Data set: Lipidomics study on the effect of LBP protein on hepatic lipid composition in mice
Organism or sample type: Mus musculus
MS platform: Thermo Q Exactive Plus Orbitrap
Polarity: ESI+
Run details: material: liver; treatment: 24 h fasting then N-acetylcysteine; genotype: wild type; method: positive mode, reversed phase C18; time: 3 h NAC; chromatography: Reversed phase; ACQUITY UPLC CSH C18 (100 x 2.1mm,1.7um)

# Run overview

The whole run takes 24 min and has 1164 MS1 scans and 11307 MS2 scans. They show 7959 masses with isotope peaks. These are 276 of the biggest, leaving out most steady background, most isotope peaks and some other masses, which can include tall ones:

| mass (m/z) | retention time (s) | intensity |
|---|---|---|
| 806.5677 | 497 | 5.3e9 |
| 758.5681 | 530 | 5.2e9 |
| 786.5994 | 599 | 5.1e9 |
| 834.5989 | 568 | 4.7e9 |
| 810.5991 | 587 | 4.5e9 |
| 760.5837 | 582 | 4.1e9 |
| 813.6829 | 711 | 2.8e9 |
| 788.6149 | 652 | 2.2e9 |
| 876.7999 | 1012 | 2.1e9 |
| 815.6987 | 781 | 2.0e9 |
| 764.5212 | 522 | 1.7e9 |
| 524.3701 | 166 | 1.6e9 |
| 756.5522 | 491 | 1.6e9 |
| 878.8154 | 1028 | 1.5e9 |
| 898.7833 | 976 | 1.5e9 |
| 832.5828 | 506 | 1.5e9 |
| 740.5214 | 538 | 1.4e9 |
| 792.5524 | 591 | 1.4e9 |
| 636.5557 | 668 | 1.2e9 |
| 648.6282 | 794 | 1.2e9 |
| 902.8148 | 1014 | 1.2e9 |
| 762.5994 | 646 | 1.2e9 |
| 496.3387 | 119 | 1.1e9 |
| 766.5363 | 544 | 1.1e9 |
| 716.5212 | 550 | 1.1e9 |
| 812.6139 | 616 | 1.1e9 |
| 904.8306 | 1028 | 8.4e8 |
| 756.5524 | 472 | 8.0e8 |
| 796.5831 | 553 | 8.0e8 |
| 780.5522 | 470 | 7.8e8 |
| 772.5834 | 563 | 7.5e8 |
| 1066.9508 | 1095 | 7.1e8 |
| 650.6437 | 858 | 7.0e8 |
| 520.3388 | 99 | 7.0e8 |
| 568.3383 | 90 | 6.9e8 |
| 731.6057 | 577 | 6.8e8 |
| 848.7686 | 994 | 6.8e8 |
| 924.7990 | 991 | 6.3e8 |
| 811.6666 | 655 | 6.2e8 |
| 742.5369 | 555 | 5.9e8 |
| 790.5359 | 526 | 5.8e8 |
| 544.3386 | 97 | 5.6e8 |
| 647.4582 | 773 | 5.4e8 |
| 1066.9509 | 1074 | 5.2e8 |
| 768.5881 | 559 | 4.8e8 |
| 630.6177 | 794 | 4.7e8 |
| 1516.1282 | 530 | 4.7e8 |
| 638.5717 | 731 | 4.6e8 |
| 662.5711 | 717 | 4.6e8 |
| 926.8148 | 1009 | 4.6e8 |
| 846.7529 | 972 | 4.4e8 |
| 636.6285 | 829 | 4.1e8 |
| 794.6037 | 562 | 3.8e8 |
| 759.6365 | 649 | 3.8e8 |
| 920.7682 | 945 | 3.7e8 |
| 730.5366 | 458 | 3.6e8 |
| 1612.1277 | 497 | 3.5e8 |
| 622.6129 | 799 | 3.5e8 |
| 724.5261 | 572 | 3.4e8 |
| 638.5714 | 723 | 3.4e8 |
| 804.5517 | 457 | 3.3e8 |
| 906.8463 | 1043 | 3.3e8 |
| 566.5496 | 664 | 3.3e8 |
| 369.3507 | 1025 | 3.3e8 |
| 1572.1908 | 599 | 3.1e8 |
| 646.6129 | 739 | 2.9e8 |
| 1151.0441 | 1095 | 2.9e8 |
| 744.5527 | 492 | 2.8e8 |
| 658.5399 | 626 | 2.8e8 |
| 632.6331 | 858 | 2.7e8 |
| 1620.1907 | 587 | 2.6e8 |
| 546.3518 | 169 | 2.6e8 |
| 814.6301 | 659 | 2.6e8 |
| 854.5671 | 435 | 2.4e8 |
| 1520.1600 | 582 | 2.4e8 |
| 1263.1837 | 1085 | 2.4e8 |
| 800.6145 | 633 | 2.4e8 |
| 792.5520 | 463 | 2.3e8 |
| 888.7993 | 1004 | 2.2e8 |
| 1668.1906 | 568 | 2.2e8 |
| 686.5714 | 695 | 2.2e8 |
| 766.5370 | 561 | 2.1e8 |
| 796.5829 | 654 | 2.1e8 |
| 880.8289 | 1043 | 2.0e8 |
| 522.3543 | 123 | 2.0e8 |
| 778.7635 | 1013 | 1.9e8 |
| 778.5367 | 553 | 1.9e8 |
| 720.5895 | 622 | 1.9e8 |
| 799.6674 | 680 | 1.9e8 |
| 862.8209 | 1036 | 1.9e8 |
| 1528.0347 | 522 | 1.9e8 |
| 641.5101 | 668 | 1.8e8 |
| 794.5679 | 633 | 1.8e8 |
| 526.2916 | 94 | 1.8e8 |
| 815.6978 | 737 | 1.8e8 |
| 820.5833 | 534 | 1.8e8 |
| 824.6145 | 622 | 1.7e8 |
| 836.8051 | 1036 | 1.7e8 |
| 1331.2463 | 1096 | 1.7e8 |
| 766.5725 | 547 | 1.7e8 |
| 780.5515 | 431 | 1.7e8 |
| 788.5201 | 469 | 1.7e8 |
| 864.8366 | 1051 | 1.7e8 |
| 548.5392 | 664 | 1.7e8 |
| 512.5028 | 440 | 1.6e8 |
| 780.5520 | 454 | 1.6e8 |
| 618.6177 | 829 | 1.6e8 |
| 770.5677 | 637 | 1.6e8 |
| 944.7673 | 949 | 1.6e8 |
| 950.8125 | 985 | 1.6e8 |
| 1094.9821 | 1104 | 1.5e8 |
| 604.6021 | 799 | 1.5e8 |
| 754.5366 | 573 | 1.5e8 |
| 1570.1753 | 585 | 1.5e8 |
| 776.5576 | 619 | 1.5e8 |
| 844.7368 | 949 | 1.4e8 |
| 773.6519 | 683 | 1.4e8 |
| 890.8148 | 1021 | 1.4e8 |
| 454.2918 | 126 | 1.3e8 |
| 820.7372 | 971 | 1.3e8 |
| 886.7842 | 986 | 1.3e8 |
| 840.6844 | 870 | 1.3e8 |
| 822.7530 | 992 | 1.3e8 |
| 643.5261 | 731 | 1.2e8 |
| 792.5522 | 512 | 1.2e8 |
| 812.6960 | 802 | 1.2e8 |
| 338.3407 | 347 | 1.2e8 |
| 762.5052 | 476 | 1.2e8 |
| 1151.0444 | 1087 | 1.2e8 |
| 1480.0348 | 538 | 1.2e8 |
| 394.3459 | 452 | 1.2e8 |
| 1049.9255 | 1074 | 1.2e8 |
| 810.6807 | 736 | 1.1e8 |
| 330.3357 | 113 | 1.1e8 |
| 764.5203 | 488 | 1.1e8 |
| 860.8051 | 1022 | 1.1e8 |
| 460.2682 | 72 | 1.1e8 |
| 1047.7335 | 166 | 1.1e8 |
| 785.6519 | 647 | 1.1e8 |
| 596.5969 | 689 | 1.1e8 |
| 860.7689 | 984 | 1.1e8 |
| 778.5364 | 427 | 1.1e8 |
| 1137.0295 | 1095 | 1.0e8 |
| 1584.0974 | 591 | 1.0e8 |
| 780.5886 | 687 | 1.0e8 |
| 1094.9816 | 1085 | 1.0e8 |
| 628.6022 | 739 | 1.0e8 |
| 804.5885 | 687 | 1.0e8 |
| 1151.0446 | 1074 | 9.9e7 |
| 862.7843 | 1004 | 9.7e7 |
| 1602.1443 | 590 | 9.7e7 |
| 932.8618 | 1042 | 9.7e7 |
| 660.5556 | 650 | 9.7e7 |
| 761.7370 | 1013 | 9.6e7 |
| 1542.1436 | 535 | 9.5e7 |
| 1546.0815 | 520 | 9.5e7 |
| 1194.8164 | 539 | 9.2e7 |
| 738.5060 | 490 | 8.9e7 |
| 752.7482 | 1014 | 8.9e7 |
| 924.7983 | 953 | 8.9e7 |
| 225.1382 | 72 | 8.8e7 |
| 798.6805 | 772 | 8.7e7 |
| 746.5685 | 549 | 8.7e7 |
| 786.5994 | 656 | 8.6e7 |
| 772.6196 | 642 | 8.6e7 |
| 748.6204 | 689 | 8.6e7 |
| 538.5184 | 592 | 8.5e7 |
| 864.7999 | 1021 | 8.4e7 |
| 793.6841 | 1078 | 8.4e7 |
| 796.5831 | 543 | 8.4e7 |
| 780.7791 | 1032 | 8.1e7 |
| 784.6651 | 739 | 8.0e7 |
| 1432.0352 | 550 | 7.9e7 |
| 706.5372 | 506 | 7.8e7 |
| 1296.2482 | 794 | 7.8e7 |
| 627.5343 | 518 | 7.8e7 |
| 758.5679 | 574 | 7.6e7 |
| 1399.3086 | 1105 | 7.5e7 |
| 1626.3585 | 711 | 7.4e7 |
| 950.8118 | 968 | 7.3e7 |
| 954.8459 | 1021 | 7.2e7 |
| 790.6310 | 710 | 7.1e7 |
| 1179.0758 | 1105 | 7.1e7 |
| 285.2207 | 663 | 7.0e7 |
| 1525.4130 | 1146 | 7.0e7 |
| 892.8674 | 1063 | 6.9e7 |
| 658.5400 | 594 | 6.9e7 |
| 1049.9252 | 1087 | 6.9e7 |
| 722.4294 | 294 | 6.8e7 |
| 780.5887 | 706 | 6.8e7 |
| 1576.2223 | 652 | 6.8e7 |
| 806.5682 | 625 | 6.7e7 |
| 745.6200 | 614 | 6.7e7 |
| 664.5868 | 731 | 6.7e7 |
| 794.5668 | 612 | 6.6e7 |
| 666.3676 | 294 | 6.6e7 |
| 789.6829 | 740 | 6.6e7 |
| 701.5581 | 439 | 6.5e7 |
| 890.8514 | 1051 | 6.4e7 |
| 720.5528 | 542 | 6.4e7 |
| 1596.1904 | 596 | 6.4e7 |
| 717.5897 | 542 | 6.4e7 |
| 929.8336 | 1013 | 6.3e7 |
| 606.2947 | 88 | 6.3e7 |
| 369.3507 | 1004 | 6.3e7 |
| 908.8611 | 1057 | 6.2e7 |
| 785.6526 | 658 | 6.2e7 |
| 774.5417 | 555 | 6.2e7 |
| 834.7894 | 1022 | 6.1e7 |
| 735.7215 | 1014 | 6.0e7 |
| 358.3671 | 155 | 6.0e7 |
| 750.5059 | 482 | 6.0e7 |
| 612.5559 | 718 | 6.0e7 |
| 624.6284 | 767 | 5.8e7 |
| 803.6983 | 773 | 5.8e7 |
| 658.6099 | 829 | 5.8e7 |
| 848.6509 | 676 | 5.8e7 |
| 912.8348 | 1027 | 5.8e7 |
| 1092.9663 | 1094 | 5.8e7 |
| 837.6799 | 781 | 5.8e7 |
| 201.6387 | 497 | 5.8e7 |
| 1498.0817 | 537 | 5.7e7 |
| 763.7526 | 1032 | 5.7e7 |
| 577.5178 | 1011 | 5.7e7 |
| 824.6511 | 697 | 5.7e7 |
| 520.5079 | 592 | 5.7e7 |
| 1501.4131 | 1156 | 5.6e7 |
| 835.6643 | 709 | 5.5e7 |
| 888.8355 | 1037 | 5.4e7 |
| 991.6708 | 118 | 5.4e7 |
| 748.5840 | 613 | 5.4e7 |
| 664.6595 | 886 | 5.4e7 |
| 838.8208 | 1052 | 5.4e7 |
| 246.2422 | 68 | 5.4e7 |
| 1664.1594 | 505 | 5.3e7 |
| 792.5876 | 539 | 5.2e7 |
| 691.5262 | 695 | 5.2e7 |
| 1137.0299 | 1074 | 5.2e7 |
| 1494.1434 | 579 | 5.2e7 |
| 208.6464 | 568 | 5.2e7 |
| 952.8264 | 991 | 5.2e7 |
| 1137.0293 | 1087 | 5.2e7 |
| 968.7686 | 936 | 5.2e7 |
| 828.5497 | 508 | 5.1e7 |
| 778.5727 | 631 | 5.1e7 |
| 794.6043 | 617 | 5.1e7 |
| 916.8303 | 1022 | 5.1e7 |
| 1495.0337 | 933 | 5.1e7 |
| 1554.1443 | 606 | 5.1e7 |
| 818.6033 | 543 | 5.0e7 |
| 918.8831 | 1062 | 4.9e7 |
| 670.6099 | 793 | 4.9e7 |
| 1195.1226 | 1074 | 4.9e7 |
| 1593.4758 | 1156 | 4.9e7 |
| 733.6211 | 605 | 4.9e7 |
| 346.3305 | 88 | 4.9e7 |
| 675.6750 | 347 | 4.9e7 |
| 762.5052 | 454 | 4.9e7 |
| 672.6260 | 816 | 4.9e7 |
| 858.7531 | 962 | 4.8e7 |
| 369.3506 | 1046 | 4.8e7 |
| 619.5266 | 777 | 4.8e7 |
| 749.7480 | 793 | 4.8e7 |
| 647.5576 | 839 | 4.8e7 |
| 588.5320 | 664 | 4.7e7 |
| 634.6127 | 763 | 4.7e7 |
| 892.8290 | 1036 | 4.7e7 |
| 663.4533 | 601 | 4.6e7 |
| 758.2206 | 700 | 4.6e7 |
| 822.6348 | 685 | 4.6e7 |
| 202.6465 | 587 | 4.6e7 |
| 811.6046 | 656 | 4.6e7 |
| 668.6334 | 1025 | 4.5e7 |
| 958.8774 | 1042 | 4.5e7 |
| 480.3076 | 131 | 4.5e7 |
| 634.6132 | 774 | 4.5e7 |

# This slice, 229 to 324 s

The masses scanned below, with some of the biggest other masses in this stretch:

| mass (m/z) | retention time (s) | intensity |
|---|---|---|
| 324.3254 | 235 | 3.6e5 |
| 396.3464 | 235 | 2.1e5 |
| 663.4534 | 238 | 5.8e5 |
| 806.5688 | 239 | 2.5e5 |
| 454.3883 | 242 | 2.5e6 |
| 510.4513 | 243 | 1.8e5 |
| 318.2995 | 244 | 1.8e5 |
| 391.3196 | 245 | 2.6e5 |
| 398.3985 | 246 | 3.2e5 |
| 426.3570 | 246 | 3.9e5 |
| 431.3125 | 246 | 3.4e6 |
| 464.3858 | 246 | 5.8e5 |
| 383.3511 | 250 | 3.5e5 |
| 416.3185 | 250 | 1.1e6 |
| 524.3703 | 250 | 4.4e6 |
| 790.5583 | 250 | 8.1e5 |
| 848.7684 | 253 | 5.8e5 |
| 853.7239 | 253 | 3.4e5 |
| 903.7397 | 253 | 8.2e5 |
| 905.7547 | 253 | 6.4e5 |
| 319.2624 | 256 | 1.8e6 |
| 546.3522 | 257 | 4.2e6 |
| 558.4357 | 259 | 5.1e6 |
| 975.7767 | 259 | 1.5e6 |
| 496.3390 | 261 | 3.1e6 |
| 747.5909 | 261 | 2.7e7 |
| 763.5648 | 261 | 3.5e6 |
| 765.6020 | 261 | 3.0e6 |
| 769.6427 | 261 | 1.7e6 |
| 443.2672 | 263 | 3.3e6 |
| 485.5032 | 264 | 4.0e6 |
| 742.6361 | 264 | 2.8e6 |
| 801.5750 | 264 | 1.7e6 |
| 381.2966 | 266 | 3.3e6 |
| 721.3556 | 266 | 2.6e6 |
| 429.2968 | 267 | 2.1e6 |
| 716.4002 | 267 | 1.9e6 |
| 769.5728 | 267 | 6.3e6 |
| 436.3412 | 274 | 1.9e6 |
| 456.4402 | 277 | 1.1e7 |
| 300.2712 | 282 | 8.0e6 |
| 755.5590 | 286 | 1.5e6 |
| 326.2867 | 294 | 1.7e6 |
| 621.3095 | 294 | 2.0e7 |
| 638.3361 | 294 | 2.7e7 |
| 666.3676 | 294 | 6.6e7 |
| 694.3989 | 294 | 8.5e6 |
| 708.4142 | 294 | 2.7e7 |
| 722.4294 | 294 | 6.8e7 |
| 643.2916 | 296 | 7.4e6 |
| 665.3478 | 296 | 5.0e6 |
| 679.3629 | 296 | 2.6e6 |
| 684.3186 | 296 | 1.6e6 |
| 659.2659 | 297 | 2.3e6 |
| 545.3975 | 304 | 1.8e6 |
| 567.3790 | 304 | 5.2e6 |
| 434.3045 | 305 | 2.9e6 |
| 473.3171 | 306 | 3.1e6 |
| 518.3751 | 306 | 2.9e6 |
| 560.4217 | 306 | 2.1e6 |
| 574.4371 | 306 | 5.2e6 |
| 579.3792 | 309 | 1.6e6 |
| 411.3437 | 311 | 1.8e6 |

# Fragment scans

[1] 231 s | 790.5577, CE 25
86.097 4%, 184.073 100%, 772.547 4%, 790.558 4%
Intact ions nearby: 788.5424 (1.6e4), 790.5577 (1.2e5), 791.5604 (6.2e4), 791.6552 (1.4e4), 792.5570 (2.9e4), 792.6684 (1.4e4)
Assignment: Likely formula C42H80NO10P ([M+H]+, ion C42H81NO10P+). (p = 0.92). Likely class: Glycerophospholipids.
Peaks:
- m/z 184.073 C5H15NO4P+
- m/z 790.558 precursor

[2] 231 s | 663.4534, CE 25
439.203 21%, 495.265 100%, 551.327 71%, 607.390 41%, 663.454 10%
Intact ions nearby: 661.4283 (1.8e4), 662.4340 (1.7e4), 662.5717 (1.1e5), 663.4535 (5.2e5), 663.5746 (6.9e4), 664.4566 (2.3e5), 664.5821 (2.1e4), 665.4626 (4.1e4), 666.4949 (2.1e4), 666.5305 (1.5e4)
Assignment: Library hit: Tris(2,4-di-tert-butylphenyl)phosphate; C42H63O4P; [M+H]+; CC(C)(C)c1ccc(OP(=O)(Oc2ccc(C(C)(C)C)cc2C(C)(C)C)Oc2ccc(C(C)(C)C)cc2C(C)(C)C)c(C(C)(C)C)c1. (Organic phosphoric acids and derivatives).
Peaks:
- m/z 439.203 C26H32O4P+
- m/z 495.265 C30H40O4P+
- m/z 551.327 C34H48O4P+
- m/z 607.390 C38H56O4P+
- m/z 663.454 precursor

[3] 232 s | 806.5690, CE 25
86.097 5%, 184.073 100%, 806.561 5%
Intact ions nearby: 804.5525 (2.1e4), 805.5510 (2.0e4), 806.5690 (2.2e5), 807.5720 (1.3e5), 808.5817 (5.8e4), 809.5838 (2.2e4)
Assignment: Fragments are those of a phosphatidylcholine. Mass fits PC 38:6, C46H80NO8P, as [M+H]+. Only the total of carbons and double bonds is known.
Peaks:
- m/z 86.097 C5H12N+
- m/z 184.073 C5H15NO4P+

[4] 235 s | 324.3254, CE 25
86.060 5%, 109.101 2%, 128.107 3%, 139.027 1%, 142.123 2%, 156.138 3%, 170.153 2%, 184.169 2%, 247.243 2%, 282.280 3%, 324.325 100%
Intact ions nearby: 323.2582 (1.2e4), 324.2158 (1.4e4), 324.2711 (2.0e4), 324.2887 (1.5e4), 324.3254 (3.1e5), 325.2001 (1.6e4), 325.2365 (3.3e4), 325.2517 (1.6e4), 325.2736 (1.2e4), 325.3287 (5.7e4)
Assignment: The ion is C21H42NO+. (p = 0.99). Likely class: Fatty Acyls.
Possible structures for C21H41NO [M+H]+ (probability):
- N-propyloctadec-9-enamide, CCCCCCCCC=CCCCCCCCC(=O)NCCC 24%
- something else 76%
Peaks:
- m/z 86.060 C4H8NO+
- m/z 109.101 C8H13+
- m/z 128.107 C7H14NO+
- m/z 142.123 C8H16NO+
- m/z 156.138 C9H18NO+
- m/z 184.169 C11H22NO+
- m/z 247.243 C18H31+
- m/z 282.280 C18H36NO+
- m/z 324.325 precursor

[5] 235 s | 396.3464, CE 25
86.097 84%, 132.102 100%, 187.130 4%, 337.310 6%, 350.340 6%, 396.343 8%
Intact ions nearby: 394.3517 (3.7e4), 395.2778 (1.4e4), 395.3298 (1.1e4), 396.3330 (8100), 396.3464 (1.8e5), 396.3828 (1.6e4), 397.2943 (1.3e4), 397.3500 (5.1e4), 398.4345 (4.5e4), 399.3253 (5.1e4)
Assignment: Likely formula C24H45NO3 ([M+H]+, ion C24H46NO3+). (p = 0.99). Likely class: Carboxylic acids and derivatives.
Peaks:
- m/z 86.097 C5H12N+
- m/z 132.102 C6H14NO2+
- m/z 337.310 C22H41O2+

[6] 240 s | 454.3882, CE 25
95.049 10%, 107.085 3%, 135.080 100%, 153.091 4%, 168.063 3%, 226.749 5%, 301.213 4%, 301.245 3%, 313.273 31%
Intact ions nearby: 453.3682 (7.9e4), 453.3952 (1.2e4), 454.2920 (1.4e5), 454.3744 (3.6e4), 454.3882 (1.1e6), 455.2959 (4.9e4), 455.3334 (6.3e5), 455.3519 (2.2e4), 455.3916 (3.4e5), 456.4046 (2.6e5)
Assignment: Level 4: C27H52NO4+.
Peaks:
- m/z 95.049 C6H7O+
- m/z 135.080 C9H11O+
- m/z 313.273 C19H37O3+

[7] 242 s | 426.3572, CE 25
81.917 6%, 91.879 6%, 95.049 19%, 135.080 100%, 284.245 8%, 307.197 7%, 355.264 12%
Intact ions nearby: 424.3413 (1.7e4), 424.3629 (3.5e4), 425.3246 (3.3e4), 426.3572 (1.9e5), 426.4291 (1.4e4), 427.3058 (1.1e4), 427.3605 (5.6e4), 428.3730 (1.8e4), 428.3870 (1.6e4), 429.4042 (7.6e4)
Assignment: Tentative composition C25H48NO4+. (p = 0.72).
Peaks:
- m/z 95.049 C6H7O+
- m/z 135.080 C9H11O+

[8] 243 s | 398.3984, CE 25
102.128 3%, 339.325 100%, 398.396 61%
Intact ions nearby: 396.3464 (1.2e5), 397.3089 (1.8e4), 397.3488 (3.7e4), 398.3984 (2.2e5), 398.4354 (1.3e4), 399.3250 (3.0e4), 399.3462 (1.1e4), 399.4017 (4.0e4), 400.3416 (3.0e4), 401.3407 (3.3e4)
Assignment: Ranked ion formulas (unconfirmed): C25H52NO2+, score 0.85. The first would be C25H51NO2 as [M+H]+.

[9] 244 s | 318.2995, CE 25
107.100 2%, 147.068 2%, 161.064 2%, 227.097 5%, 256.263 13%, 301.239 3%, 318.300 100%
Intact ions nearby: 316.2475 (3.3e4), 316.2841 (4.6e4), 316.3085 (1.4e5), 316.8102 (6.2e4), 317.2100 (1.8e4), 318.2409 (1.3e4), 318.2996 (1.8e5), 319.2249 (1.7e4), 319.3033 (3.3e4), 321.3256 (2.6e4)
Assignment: The ion is C18H40NO3+. (p = 0.96).
Peaks:
- m/z 256.263 C16H34NO+
- m/z 318.300 precursor

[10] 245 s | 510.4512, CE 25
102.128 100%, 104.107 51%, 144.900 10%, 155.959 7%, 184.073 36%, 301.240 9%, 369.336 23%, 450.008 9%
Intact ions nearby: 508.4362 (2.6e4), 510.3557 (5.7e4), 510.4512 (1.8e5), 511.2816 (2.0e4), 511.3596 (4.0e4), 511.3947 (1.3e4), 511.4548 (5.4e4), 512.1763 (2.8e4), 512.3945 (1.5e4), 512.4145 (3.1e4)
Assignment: Small ions: 104.107 C5H14NO+, 102.128 C6H16N+.

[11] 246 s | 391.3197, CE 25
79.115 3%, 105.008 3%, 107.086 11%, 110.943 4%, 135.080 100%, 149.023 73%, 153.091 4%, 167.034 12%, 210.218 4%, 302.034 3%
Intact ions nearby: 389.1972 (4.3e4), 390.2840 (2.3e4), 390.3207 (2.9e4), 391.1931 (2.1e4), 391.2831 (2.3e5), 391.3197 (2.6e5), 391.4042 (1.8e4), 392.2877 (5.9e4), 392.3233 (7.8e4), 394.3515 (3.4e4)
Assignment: The ion is C25H43O3+. (p = 0.90).
Peaks:
- m/z 107.086 C8H11+
- m/z 135.080 C9H11O+

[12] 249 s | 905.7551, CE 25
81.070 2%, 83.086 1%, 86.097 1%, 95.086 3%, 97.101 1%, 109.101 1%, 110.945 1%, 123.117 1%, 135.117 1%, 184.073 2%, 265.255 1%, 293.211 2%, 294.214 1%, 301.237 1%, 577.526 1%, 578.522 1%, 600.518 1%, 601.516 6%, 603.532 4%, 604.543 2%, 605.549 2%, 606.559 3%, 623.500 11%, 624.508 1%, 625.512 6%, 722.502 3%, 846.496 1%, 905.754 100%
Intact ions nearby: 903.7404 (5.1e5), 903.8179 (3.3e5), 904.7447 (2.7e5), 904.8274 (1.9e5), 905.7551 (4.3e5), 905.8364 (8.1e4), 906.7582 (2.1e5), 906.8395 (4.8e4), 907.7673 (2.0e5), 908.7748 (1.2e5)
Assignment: Tentative composition C57H102NaO6+.
Peaks:
- m/z 81.070 C6H9+
- m/z 83.086 C6H11+
- m/z 95.086 C7H11+
- m/z 97.101 C7H13+
- m/z 109.101 C8H13+
- m/z 123.117 C9H15+
- m/z 135.117 C10H15+
- m/z 293.211 C18H29O3+
- m/z 301.237 C17H33O4+
- m/z 601.516 C37H70NaO4+
- m/z 603.532 C37H72NaO4+
- m/z 623.500 C39H68NaO4+
- m/z 624.508 C39H69NaO4+•
- m/z 905.754 precursor

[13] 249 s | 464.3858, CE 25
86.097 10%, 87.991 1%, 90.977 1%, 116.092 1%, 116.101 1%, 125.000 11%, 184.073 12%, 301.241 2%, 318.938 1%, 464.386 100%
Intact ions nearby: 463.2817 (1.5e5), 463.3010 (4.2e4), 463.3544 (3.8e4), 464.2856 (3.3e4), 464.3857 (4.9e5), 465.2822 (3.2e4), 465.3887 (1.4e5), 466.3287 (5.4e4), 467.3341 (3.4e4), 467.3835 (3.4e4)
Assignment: The ion is C25H55NO4P+. (p = 1.00).
Peaks:
- m/z 86.097 C5H12N+
- m/z 125.000 C2H6O4P+
- m/z 184.073 C5H15NO4P+
- m/z 464.386 precursor

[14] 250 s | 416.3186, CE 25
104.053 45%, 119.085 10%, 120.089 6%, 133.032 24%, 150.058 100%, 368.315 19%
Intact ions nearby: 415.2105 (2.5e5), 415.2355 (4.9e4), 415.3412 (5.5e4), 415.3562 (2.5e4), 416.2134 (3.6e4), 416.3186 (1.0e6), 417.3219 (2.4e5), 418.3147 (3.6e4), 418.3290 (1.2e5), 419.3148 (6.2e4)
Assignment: Level 2: C23H45NO3S | [M+H]+ | C(CCCCCCCCCCC)CCCCCC(=O)NC(CCSC)C(=O)O Chain isomers are possible.
Peaks:
- m/z 104.053 C4H10NS+
- m/z 119.085 C9H11+
- m/z 133.032 C5H9O2S+
- m/z 150.058 C5H12NO2S+

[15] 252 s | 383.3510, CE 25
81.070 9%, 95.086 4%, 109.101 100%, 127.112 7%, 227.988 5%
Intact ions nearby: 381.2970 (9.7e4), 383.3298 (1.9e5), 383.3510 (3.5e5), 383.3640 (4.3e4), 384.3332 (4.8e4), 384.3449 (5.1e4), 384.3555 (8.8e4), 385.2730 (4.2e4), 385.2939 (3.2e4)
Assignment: The ion is C24H47O3+. (p = 1.00). Likely class: Fatty Acyls.
Peaks:
- m/z 81.070 C6H9+
- m/z 109.101 C8H13+
- m/z 127.112 C8H15O+

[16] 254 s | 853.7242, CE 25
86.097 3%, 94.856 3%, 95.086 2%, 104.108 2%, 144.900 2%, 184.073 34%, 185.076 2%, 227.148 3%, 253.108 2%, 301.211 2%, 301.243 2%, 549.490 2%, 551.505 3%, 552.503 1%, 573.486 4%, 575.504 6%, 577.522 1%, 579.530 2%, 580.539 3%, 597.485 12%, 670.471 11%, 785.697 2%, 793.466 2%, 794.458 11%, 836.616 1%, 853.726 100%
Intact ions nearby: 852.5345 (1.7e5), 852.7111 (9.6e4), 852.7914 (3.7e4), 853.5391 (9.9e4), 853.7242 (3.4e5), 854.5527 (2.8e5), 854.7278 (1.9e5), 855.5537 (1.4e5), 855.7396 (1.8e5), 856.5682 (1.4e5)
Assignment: Small ions: 95.086 C7H11+, 86.097 C5H12N+.

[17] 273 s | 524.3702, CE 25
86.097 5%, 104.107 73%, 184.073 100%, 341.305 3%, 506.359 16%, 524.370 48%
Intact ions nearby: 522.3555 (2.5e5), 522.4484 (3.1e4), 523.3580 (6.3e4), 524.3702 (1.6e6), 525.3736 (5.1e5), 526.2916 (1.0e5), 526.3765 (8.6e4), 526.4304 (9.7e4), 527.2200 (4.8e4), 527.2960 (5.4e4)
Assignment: Fragments are those of a lysophosphatidylcholine. Mass fits LPC 18:0, C26H54NO7P, as [M+H]+.
Peaks:
- m/z 86.097 C5H12N+
- m/z 104.107 C5H14NO+
- m/z 184.073 C5H15NO4P+
- m/z 506.359 C26H53NO6P+
- m/z 524.370 precursor

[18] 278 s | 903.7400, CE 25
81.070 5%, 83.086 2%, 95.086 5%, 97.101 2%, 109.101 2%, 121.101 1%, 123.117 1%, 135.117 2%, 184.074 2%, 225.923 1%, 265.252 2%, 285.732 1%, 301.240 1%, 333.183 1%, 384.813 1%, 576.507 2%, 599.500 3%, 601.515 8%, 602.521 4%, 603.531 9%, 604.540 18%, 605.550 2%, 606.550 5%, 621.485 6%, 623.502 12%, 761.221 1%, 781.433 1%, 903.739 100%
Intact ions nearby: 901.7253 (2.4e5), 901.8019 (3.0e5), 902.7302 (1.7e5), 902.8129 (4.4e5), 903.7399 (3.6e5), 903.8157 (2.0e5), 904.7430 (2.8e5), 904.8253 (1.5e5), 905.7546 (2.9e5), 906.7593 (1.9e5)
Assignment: Likely formula C57H100O6 ([M+Na]+, ion C57H100NaO6+). (p = 0.91). Likely class: Glycerolipids.
Peaks:
- m/z 81.070 C6H9+
- m/z 83.086 C6H11+
- m/z 95.086 C7H11+
- m/z 97.101 C7H13+
- m/z 109.101 C8H13+
- m/z 121.101 C9H13+
- m/z 123.117 C9H15+
- m/z 135.117 C10H15+
- m/z 265.252 C18H33O+
- m/z 333.183 C21H26NaO2+
- m/z 599.500 C37H68NaO4+
- m/z 601.515 C37H70NaO4+
- m/z 603.531 C37H72NaO4+
- m/z 621.485 C39H66NaO4+
- m/z 903.739 precursor

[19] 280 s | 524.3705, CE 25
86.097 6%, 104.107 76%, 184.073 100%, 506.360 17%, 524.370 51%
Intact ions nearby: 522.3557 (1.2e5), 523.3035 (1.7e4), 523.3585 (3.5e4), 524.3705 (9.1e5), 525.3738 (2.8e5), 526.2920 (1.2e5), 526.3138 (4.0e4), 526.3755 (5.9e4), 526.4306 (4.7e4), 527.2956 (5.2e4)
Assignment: Lipid: LPC 18:0 (C26H54NO7P, [M+H]+). Branching and the place of the chain on the backbone are not determined.
Peaks:
- m/z 86.097 C5H12N+
- m/z 104.107 C5H14NO+
- m/z 184.073 C5H15NO4P+
- m/z 506.360 C26H53NO6P+
- m/z 524.370 precursor

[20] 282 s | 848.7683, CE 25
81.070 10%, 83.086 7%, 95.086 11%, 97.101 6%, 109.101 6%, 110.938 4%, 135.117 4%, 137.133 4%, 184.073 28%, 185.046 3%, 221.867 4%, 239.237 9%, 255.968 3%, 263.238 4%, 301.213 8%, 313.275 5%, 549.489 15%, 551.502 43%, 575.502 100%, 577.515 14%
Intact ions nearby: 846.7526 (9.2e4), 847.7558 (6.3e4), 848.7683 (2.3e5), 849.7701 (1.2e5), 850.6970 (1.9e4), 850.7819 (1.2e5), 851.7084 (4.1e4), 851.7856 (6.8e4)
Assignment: Lipid: TG 50:2 (C53H98O6, [M+NH4]+).
Peaks:
- m/z 81.070 C6H9+
- m/z 83.086 C6H11+
- m/z 95.086 C7H11+
- m/z 97.101 C7H13+
- m/z 109.101 C8H13+
- m/z 137.133 C10H17+
- m/z 239.237 C16H31O+
- m/z 263.238 C18H31O+
- m/z 313.275 C19H37O3+
- m/z 549.489 C35H65O4+
- m/z 551.502 C35H67O4+
- m/z 575.502 C37H67O4+

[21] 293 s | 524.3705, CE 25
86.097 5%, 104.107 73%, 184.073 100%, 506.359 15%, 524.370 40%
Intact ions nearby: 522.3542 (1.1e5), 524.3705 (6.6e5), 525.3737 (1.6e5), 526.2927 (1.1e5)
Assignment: LPC 18:0, C26H54NO7P, [M+H]+; lysophosphatidylcholine by its class-specific fragments.
Peaks:
- m/z 86.097 C5H12N+
- m/z 104.107 C5H14NO+
- m/z 184.073 C5H15NO4P+
- m/z 506.359 C26H53NO6P+
- m/z 524.370 precursor

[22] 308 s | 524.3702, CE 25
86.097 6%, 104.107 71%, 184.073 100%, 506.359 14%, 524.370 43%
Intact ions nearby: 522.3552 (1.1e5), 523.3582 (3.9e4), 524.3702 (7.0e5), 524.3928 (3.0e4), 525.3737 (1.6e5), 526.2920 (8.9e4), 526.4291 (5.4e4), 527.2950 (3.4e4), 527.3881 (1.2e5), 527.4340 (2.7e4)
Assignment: lysophosphatidylcholine; LPC 18:0; C26H54NO7P; [M+H]+. The spectrum gives chain length, not branching or attachment site.
Peaks:
- m/z 86.097 C5H12N+
- m/z 104.107 C5H14NO+
- m/z 184.073 C5H15NO4P+
- m/z 506.359 C26H53NO6P+
- m/z 524.370 precursor

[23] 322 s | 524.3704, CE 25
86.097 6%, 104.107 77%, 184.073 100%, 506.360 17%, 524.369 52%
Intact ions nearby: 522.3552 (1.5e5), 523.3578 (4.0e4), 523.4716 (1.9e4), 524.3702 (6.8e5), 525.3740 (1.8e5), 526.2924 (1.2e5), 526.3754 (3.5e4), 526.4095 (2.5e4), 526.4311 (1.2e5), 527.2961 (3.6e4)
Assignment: LPC 18:0, C26H54NO7P, [M+H]+; lysophosphatidylcholine by its class-specific fragments.
Peaks:
- m/z 86.097 C5H12N+
- m/z 104.107 C5H14NO+
- m/z 184.073 C5H15NO4P+
- m/z 506.360 C26H53NO6P+
- m/z 524.369 precursor

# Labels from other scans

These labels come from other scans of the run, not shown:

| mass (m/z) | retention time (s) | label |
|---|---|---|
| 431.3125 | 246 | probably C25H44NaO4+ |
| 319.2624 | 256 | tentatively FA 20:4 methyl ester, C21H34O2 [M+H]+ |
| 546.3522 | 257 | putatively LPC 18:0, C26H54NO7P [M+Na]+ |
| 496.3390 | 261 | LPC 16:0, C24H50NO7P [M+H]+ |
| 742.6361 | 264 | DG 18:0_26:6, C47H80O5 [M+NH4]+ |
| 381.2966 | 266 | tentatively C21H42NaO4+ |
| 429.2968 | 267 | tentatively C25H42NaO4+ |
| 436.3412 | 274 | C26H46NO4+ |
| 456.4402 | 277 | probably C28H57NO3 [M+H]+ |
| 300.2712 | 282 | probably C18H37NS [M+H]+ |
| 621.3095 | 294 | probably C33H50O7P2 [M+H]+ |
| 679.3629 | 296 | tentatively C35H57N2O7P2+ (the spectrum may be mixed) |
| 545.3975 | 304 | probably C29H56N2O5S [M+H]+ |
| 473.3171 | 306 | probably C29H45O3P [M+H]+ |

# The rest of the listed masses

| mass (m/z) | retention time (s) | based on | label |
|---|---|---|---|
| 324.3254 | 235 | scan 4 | C21H42NO+ |
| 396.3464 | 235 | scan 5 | probably C24H45NO3 [M+H]+ |
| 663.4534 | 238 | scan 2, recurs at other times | putatively Tris(2,4-di-tert-butylphenyl)phosphate, C42H63O4P [M+H]+, usually a lab contaminant (perhaps background, or a peak's tail) |
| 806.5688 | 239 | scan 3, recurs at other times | PC 38:6, C46H80NO8P [M+H]+ (perhaps background, or a peak's tail) |
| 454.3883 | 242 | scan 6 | C27H52NO4+ |
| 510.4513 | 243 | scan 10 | unknown |
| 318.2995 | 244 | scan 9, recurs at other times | C18H40NO3+ (perhaps background, or a peak's tail) |
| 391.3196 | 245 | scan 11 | C25H43O3+ |
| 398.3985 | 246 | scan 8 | unknown |
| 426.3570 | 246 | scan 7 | tentatively C25H48NO4+ |
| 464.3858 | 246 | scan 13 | C25H55NO4P+ |
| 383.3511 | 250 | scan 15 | C24H47O3+ |
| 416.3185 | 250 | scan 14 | putatively CCCCCCCCCCCCCCCCCC(=O)NC(CCSC)C(=O)O or an isomer, C23H45NO3S [M+H]+ |
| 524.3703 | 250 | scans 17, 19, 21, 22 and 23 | LPC 18:0, C26H54NO7P [M+H]+ |
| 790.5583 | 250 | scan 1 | probably C42H80NO10P [M+H]+ |
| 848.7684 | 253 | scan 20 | TG 50:2, C53H98O6 [M+NH4]+ |
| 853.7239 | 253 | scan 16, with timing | probably [M+Na]+ of the molecule that gives 848.7684 (TG 50:2) |
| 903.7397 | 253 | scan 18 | probably C57H100O6 [M+Na]+ |
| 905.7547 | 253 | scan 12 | tentatively C57H102NaO6+ |
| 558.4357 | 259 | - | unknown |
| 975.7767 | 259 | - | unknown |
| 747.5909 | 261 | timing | probably [M+Na]+ of the molecule that gives 742.6361 (DG 18:0_26:6) |
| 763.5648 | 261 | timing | probably [M+K]+ of the molecule that gives 742.6361 (DG 18:0_26:6) |
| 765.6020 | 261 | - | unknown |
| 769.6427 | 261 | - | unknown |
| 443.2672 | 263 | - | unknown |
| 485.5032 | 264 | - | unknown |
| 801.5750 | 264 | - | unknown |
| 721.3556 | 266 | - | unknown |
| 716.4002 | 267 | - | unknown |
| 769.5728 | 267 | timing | probably [M+2Na-H]+ of the molecule that gives 742.6361 (DG 18:0_26:6) |
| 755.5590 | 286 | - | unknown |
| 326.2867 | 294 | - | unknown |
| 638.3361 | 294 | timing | probably [M+NH4]+ of the molecule that gives 621.3095 (C33H50O7P2) |
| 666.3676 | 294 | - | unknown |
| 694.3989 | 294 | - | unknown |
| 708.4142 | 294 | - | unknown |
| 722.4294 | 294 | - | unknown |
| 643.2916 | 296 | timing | probably [M+Na]+ of the molecule that gives 621.3095 (C33H50O7P2) |
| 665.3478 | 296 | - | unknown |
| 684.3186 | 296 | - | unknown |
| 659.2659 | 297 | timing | probably [M+K]+ of the molecule that gives 621.3095 (C33H50O7P2) |
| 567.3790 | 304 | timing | probably [M+Na]+ of the molecule that gives 545.3975 (C29H56N2O5S) |
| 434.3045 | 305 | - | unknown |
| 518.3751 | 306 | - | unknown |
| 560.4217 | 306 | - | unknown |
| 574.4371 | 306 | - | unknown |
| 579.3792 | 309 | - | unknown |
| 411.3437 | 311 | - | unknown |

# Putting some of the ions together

- At 253 s, 2 masses probably come from one molecule, TG 50:2 (C53H98O6): 848.7684 [M+NH4]+ and 853.7239 [M+Na]+.
- At 264 s, 4 masses probably come from one molecule, DG 18:0_26:6 (C47H80O5): 742.6361 [M+NH4]+, 747.5909 [M+Na]+, 763.5648 [M+K]+ and 769.5728 [M+2Na-H]+.
- At 294 s, 4 masses probably come from one molecule, C33H50O7P2: 621.3095 [M+H]+, 643.2916 [M+Na]+, 638.3361 [M+NH4]+ and 659.2659 [M+K]+.
- At 304 s, 2 masses probably come from one molecule, C29H56N2O5S: 545.3975 [M+H]+ and 567.3790 [M+Na]+.